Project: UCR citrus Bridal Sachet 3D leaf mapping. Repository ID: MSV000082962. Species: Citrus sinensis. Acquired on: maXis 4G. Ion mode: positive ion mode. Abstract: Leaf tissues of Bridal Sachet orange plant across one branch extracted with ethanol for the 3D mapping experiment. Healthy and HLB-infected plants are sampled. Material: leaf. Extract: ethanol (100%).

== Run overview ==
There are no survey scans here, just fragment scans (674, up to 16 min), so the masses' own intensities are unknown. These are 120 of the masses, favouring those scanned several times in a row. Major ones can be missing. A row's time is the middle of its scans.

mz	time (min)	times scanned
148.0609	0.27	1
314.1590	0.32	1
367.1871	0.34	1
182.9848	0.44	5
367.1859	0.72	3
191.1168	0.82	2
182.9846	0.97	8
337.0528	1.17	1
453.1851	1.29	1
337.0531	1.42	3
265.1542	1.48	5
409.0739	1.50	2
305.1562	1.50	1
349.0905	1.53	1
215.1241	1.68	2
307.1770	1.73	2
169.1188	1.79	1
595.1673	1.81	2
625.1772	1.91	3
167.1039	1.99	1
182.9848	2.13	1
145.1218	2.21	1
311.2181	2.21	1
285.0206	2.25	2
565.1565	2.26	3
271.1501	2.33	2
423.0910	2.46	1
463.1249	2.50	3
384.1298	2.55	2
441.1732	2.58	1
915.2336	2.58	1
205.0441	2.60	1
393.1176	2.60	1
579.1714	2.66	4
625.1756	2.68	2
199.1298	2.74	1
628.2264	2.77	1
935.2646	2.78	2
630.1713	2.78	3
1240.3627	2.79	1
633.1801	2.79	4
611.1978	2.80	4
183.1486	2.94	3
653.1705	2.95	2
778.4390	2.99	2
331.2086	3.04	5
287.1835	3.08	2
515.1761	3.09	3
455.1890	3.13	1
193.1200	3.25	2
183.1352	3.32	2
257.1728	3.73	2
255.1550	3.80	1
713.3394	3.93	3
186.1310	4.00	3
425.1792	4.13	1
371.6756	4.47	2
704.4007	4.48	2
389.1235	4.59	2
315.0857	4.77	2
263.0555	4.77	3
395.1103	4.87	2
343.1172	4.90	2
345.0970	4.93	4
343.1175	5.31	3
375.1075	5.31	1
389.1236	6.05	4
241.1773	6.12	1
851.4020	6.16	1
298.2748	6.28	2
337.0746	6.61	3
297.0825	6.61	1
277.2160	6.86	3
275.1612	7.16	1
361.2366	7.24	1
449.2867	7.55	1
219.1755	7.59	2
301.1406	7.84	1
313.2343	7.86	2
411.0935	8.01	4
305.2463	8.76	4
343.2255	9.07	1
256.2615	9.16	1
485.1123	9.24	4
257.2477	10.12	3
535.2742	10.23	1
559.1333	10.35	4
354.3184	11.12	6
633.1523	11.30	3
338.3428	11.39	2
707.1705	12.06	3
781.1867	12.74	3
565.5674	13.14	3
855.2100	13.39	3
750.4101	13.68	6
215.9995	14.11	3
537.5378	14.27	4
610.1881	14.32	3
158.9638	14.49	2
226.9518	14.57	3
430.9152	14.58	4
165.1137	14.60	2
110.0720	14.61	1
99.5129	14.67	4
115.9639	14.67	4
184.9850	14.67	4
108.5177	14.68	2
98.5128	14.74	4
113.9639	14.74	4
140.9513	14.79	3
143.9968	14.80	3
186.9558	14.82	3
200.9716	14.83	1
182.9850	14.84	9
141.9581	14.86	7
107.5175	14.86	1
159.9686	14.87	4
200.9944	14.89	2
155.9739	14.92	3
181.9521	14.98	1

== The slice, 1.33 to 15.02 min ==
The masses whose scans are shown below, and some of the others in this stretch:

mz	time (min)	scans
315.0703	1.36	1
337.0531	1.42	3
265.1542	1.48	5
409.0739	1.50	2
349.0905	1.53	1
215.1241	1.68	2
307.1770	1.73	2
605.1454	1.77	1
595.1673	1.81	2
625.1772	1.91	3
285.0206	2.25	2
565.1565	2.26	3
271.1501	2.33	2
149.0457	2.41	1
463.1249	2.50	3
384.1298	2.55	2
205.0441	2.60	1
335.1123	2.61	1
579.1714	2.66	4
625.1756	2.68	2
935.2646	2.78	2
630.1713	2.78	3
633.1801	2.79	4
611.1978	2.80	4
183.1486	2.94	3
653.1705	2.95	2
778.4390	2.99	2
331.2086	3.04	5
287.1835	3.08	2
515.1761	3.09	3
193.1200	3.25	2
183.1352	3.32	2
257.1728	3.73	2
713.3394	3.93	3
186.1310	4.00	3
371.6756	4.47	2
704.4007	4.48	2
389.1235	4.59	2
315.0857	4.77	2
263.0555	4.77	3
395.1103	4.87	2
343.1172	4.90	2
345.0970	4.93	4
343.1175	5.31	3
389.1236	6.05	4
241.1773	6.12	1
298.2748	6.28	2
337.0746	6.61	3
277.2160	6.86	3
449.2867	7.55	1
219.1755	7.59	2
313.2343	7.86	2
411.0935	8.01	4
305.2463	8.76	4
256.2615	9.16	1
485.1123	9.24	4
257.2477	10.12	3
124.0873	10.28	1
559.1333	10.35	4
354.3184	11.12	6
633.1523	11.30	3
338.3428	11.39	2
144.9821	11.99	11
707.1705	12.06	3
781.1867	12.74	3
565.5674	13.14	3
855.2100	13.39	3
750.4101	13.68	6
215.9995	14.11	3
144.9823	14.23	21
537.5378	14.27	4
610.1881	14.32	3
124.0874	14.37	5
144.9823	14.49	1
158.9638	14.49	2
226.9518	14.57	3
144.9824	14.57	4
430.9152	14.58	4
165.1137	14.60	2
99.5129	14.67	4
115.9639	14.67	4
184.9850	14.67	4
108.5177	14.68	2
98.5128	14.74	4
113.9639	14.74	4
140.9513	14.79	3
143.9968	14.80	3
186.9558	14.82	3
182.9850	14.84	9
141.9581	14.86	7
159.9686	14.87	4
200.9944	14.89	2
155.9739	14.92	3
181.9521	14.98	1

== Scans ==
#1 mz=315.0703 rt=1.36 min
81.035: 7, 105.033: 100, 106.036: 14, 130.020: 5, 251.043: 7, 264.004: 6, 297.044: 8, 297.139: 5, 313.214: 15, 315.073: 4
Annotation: Ion formula C13H15O9+; adduct and structure open. Another ion of the same compound would help confirm this. (p = 0.95).
Peaks:
  105.033 C7H5O+
  315.073 C13H15O9+ (precursor)

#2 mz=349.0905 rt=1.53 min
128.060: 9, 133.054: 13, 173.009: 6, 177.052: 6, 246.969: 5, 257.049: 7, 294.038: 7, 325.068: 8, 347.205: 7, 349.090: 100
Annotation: Ion formula C15H18NaO8+; adduct and structure open. Another ion of the same compound would help confirm this.

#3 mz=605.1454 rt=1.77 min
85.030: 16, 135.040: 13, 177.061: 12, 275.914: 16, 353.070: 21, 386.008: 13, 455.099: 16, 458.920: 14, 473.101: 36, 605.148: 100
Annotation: Tentative composition C26H30NaO15+. A better scan would help confirm this. (p = 0.74).
Peaks:
  135.040 C6H8NaO2+
  473.101 C21H22NaO11+
  605.148 C26H30NaO15+ (precursor)

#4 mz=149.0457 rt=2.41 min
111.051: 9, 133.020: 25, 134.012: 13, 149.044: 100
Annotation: Tentative composition C5H9O5+. A better scan would help confirm this.

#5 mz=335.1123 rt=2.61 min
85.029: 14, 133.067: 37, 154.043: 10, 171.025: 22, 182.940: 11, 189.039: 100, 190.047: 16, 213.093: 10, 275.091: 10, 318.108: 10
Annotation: Tentative composition C17H19O7+. Another ion of the same compound would help confirm this. (p = 0.65).
Peaks:
  85.029 C4H5O2+
  189.039 C7H9O6+
  275.091 C15H15O5+ loss of C2H4O2

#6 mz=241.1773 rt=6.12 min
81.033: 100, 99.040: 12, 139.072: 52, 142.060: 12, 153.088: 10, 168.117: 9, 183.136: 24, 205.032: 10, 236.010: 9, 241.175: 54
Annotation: No confident formula. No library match.

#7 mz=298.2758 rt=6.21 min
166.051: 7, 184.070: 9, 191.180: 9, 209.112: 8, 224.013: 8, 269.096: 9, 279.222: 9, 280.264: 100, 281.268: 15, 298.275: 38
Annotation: Tentative composition C18H36NO2+. (p = 0.53).
Peaks:
  280.264 C18H34NO+ loss of H2O
  298.275 C18H36NO2+ (precursor)

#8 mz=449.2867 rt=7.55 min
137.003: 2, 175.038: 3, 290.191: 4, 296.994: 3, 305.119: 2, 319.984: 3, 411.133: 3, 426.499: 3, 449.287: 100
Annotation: Ion formula C24H42NaO6+; adduct and structure open. Another ion of the same compound would help confirm this.

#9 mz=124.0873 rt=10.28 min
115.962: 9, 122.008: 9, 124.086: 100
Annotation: Tentative composition C6H10N3+. A better scan would help confirm this.

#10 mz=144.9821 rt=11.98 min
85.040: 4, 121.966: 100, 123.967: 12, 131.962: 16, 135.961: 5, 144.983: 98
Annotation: Reads as inorganic or metal-containing ion. (p = 0.80)

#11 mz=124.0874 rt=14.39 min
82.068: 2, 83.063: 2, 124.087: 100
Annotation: Ion formula C6H10N3+; adduct and structure open. A better scan would help confirm this.

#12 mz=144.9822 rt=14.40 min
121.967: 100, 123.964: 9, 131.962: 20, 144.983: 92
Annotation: Reads as inorganic or metal-containing ion. (p = 0.80)

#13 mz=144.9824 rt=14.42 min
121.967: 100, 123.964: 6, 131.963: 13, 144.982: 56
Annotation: Reads as inorganic or metal-containing ion. A better scan would help confirm this. (p = 0.76)

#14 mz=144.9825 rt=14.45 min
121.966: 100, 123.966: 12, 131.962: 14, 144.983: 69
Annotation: Reads as inorganic or metal-containing ion. A better scan would help confirm this. (p = 0.77)

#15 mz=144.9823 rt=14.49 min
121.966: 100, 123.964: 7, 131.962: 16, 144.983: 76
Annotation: Reads as inorganic or metal-containing ion. (p = 0.80)

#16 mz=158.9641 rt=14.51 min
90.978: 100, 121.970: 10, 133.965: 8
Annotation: Reads as salt cluster ion. A better scan would help confirm this. (p = 0.95)

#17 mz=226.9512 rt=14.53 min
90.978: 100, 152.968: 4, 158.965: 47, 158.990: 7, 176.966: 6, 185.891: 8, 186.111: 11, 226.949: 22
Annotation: Reads as salt cluster ion. (p = 0.97)

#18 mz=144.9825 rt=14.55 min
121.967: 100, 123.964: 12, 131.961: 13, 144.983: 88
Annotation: Reads as inorganic or metal-containing ion. A better scan would help confirm this. (p = 0.77)

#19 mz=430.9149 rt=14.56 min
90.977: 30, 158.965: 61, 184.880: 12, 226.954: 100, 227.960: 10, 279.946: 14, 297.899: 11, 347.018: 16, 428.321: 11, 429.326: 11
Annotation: Reads as salt cluster ion. (p = 0.80)

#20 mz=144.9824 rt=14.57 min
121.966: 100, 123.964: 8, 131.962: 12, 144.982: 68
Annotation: Reads as inorganic or metal-containing ion. A better scan would help confirm this. (p = 0.74)

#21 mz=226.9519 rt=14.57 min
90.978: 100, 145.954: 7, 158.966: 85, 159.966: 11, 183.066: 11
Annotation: Reads as salt cluster ion. (p = 0.80)

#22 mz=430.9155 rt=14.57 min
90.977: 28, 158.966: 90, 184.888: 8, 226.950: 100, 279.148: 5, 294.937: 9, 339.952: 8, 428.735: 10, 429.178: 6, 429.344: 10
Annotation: Reads as salt cluster ion. (p = 0.80)

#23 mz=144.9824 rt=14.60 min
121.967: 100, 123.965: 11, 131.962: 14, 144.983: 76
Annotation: Reads as inorganic or metal-containing ion. A better scan would help confirm this. (p = 0.75)

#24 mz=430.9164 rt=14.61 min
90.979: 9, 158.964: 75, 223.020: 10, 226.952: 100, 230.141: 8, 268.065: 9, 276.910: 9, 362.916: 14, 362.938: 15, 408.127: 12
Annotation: Reads as salt cluster ion. (p = 0.80)

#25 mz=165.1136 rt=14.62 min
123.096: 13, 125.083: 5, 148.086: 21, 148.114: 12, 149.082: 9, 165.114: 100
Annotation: C8H13N4+; most likely C8H12N4 as [M+H]+. No structure assigned. (p = 0.90).
Candidates for C8H12N4 [M+H]+, with the chance of each:
  0.27 5,6,7,8-tetrahydroquinazoline-2,4-diamine, Nc1nc(N)c2c(n1)CCCC2
  0.05 5,5-dimethyl-6,7-dihydropyrrolo[2,3-d]pyrimidin-2-amine, CC1(C)CNc2nc(N)ncc21
  0.05 5-methyl-6,7-dihydro-5H-cyclopenta[d]pyrimidine-2,4-diamine, CC1CCc2nc(N)nc(N)c21
  0.63 other
Peaks:
  148.086 C8H10N3+ loss of NH3
  149.082 C7H9N4+ loss of CH4
  165.114 C8H13N4+ (precursor)

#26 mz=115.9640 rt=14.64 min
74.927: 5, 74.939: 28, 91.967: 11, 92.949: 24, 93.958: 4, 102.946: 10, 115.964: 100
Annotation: Reads as inorganic or metal-containing ion. (p = 0.80)

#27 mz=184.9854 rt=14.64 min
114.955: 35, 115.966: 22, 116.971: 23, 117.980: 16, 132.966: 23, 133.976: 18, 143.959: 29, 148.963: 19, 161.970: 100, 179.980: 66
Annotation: Reads as inorganic or metal-containing ion. A better scan would help confirm this. (p = 0.78)

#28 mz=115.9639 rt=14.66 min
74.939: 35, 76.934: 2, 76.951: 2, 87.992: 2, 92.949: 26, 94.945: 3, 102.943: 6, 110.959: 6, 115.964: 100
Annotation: Reads as inorganic or metal-containing ion. (p = 0.80)

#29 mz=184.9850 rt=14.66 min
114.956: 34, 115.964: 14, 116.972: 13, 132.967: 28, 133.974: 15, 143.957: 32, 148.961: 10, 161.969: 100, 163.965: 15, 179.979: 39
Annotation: Reads as inorganic or metal-containing ion. (p = 0.80)

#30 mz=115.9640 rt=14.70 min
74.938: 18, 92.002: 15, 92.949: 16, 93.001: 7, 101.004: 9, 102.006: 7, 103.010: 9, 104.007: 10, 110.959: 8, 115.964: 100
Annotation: Reads as inorganic or metal-containing ion. A better scan would help confirm this. (p = 0.78)

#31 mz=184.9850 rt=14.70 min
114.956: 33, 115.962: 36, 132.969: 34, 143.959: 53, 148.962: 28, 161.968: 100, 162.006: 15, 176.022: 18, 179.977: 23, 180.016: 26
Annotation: Reads as inorganic or metal-containing ion. (p = 0.80)

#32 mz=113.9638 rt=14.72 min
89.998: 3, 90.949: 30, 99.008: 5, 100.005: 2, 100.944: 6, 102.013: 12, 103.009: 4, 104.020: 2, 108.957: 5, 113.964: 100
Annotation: Reads as inorganic or metal-containing ion. (p = 0.80)

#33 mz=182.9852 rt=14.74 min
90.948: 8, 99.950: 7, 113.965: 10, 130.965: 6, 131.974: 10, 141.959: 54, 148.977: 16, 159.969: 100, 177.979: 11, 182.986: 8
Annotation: Reads as inorganic or metal-containing ion. (p = 0.80)

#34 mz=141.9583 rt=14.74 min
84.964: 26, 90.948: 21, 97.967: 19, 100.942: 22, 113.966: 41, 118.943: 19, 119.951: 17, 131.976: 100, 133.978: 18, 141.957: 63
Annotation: Reads as inorganic or metal-containing ion. A better scan would help confirm this. (p = 0.78)

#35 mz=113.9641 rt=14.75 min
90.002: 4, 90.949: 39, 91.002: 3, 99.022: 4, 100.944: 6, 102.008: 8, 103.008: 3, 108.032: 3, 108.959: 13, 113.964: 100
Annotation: Reads as inorganic or metal-containing ion. (p = 0.80)

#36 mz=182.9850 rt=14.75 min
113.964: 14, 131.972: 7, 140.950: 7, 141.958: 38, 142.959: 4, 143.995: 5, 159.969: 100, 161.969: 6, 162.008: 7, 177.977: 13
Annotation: Reads as inorganic or metal-containing ion. (p = 0.80)

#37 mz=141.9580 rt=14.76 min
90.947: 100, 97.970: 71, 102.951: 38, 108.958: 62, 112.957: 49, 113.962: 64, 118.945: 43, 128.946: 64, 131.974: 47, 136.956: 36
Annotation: Reads as inorganic or metal-containing ion. A better scan would help confirm this. (p = 0.78)

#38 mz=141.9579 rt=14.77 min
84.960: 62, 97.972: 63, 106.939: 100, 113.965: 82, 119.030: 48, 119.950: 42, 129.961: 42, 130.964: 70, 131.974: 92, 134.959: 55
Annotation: Reads as inorganic or metal-containing ion. A better scan would help confirm this. (p = 0.78)

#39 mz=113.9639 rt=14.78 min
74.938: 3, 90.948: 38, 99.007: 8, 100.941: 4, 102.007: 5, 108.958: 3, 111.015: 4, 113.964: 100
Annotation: Reads as inorganic or metal-containing ion. (p = 0.80)

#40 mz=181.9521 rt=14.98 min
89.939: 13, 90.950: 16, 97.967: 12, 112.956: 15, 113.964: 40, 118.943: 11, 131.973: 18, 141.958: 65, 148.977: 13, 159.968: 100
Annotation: Reads as inorganic or metal-containing ion. (p = 0.80)

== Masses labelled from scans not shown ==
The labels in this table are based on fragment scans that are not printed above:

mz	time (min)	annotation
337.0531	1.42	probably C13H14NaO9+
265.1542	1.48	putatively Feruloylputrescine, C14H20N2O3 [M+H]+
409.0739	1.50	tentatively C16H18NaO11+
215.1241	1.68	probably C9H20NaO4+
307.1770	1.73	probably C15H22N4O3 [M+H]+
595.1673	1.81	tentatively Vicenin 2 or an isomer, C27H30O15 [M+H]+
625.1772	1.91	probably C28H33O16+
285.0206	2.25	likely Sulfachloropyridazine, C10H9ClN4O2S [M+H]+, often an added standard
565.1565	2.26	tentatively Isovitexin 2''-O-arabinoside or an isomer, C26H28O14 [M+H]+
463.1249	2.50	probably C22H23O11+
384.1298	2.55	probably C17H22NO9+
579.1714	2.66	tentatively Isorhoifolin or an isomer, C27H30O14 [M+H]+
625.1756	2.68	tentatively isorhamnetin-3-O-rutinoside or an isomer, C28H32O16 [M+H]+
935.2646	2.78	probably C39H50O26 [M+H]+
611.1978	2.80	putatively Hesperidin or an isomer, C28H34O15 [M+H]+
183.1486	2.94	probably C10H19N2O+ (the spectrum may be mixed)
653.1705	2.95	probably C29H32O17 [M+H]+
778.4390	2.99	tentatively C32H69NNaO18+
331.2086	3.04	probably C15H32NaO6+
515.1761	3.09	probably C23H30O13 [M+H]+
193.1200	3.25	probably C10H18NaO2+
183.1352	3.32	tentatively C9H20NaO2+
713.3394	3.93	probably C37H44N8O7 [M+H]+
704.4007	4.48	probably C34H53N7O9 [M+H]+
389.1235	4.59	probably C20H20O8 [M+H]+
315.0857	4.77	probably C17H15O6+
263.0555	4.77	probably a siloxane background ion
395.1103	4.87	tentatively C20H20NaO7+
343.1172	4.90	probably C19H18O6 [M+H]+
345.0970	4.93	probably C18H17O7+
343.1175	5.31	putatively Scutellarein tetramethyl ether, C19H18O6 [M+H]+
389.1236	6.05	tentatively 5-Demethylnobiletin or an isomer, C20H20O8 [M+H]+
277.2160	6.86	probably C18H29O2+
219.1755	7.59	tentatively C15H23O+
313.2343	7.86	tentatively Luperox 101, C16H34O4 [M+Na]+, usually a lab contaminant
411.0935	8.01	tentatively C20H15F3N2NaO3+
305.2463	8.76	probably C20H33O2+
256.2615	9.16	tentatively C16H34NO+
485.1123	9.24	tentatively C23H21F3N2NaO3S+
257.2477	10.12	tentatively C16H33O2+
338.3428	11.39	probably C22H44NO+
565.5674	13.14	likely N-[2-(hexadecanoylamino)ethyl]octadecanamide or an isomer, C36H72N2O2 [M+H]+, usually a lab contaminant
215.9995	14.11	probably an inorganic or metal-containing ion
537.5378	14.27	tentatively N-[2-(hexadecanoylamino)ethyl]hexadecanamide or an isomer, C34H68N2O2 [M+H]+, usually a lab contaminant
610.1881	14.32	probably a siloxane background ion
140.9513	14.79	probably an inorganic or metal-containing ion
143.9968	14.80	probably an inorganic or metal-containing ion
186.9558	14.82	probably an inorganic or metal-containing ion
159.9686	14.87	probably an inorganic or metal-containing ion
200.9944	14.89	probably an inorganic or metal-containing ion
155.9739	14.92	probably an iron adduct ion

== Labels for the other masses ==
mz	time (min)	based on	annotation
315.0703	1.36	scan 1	probably C13H15O9+
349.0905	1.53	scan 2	probably C15H18NaO8+
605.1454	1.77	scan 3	tentatively C26H30NaO15+
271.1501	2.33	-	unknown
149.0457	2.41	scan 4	tentatively C5H9O5+
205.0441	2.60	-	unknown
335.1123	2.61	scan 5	tentatively C17H19O7+
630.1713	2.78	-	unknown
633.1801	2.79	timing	probably [M+Na]+ of the molecule that gives 611.1978 (putatively Hesperidin or an isomer)
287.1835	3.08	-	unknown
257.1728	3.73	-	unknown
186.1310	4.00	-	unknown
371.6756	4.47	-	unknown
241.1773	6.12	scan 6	unknown
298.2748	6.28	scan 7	tentatively C18H36NO2+
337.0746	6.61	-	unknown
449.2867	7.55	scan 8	probably C24H42NaO6+
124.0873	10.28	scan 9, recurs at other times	tentatively C6H10N3+ (perhaps background, or a peak's tail)
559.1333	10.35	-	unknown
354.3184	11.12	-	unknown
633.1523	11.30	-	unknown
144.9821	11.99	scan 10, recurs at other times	probably an inorganic or metal-containing ion (perhaps background, or a peak's tail)
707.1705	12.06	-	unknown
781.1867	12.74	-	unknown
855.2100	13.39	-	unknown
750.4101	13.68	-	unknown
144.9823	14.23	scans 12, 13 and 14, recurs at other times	probably an inorganic or metal-containing ion (perhaps background, or a peak's tail)
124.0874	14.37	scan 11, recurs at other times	probably C6H10N3+ (perhaps background, or a peak's tail)
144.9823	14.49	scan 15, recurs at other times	probably an inorganic or metal-containing ion (perhaps background, or a peak's tail)
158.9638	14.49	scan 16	probably a salt cluster ion
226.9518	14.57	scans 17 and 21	probably a salt cluster ion
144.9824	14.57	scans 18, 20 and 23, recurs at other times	probably an inorganic or metal-containing ion (perhaps background, or a peak's tail)
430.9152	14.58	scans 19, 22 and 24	probably a salt cluster ion
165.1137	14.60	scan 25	probably C8H12N4 [M+H]+
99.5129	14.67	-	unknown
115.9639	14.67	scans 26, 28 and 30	probably an inorganic or metal-containing ion
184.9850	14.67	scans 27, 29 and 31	probably an inorganic or metal-containing ion
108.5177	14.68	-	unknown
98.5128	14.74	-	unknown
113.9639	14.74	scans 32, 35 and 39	probably an inorganic or metal-containing ion
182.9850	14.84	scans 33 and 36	probably an inorganic or metal-containing ion
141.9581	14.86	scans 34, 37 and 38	probably an inorganic or metal-containing ion
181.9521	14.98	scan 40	probably an inorganic or metal-containing ion

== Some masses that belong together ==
- At 2.80 min, 2 masses probably come from one molecule, putatively Hesperidin or an isomer (C28H34O15): 611.1978 [M+H]+ and 633.1801 [M+Na]+.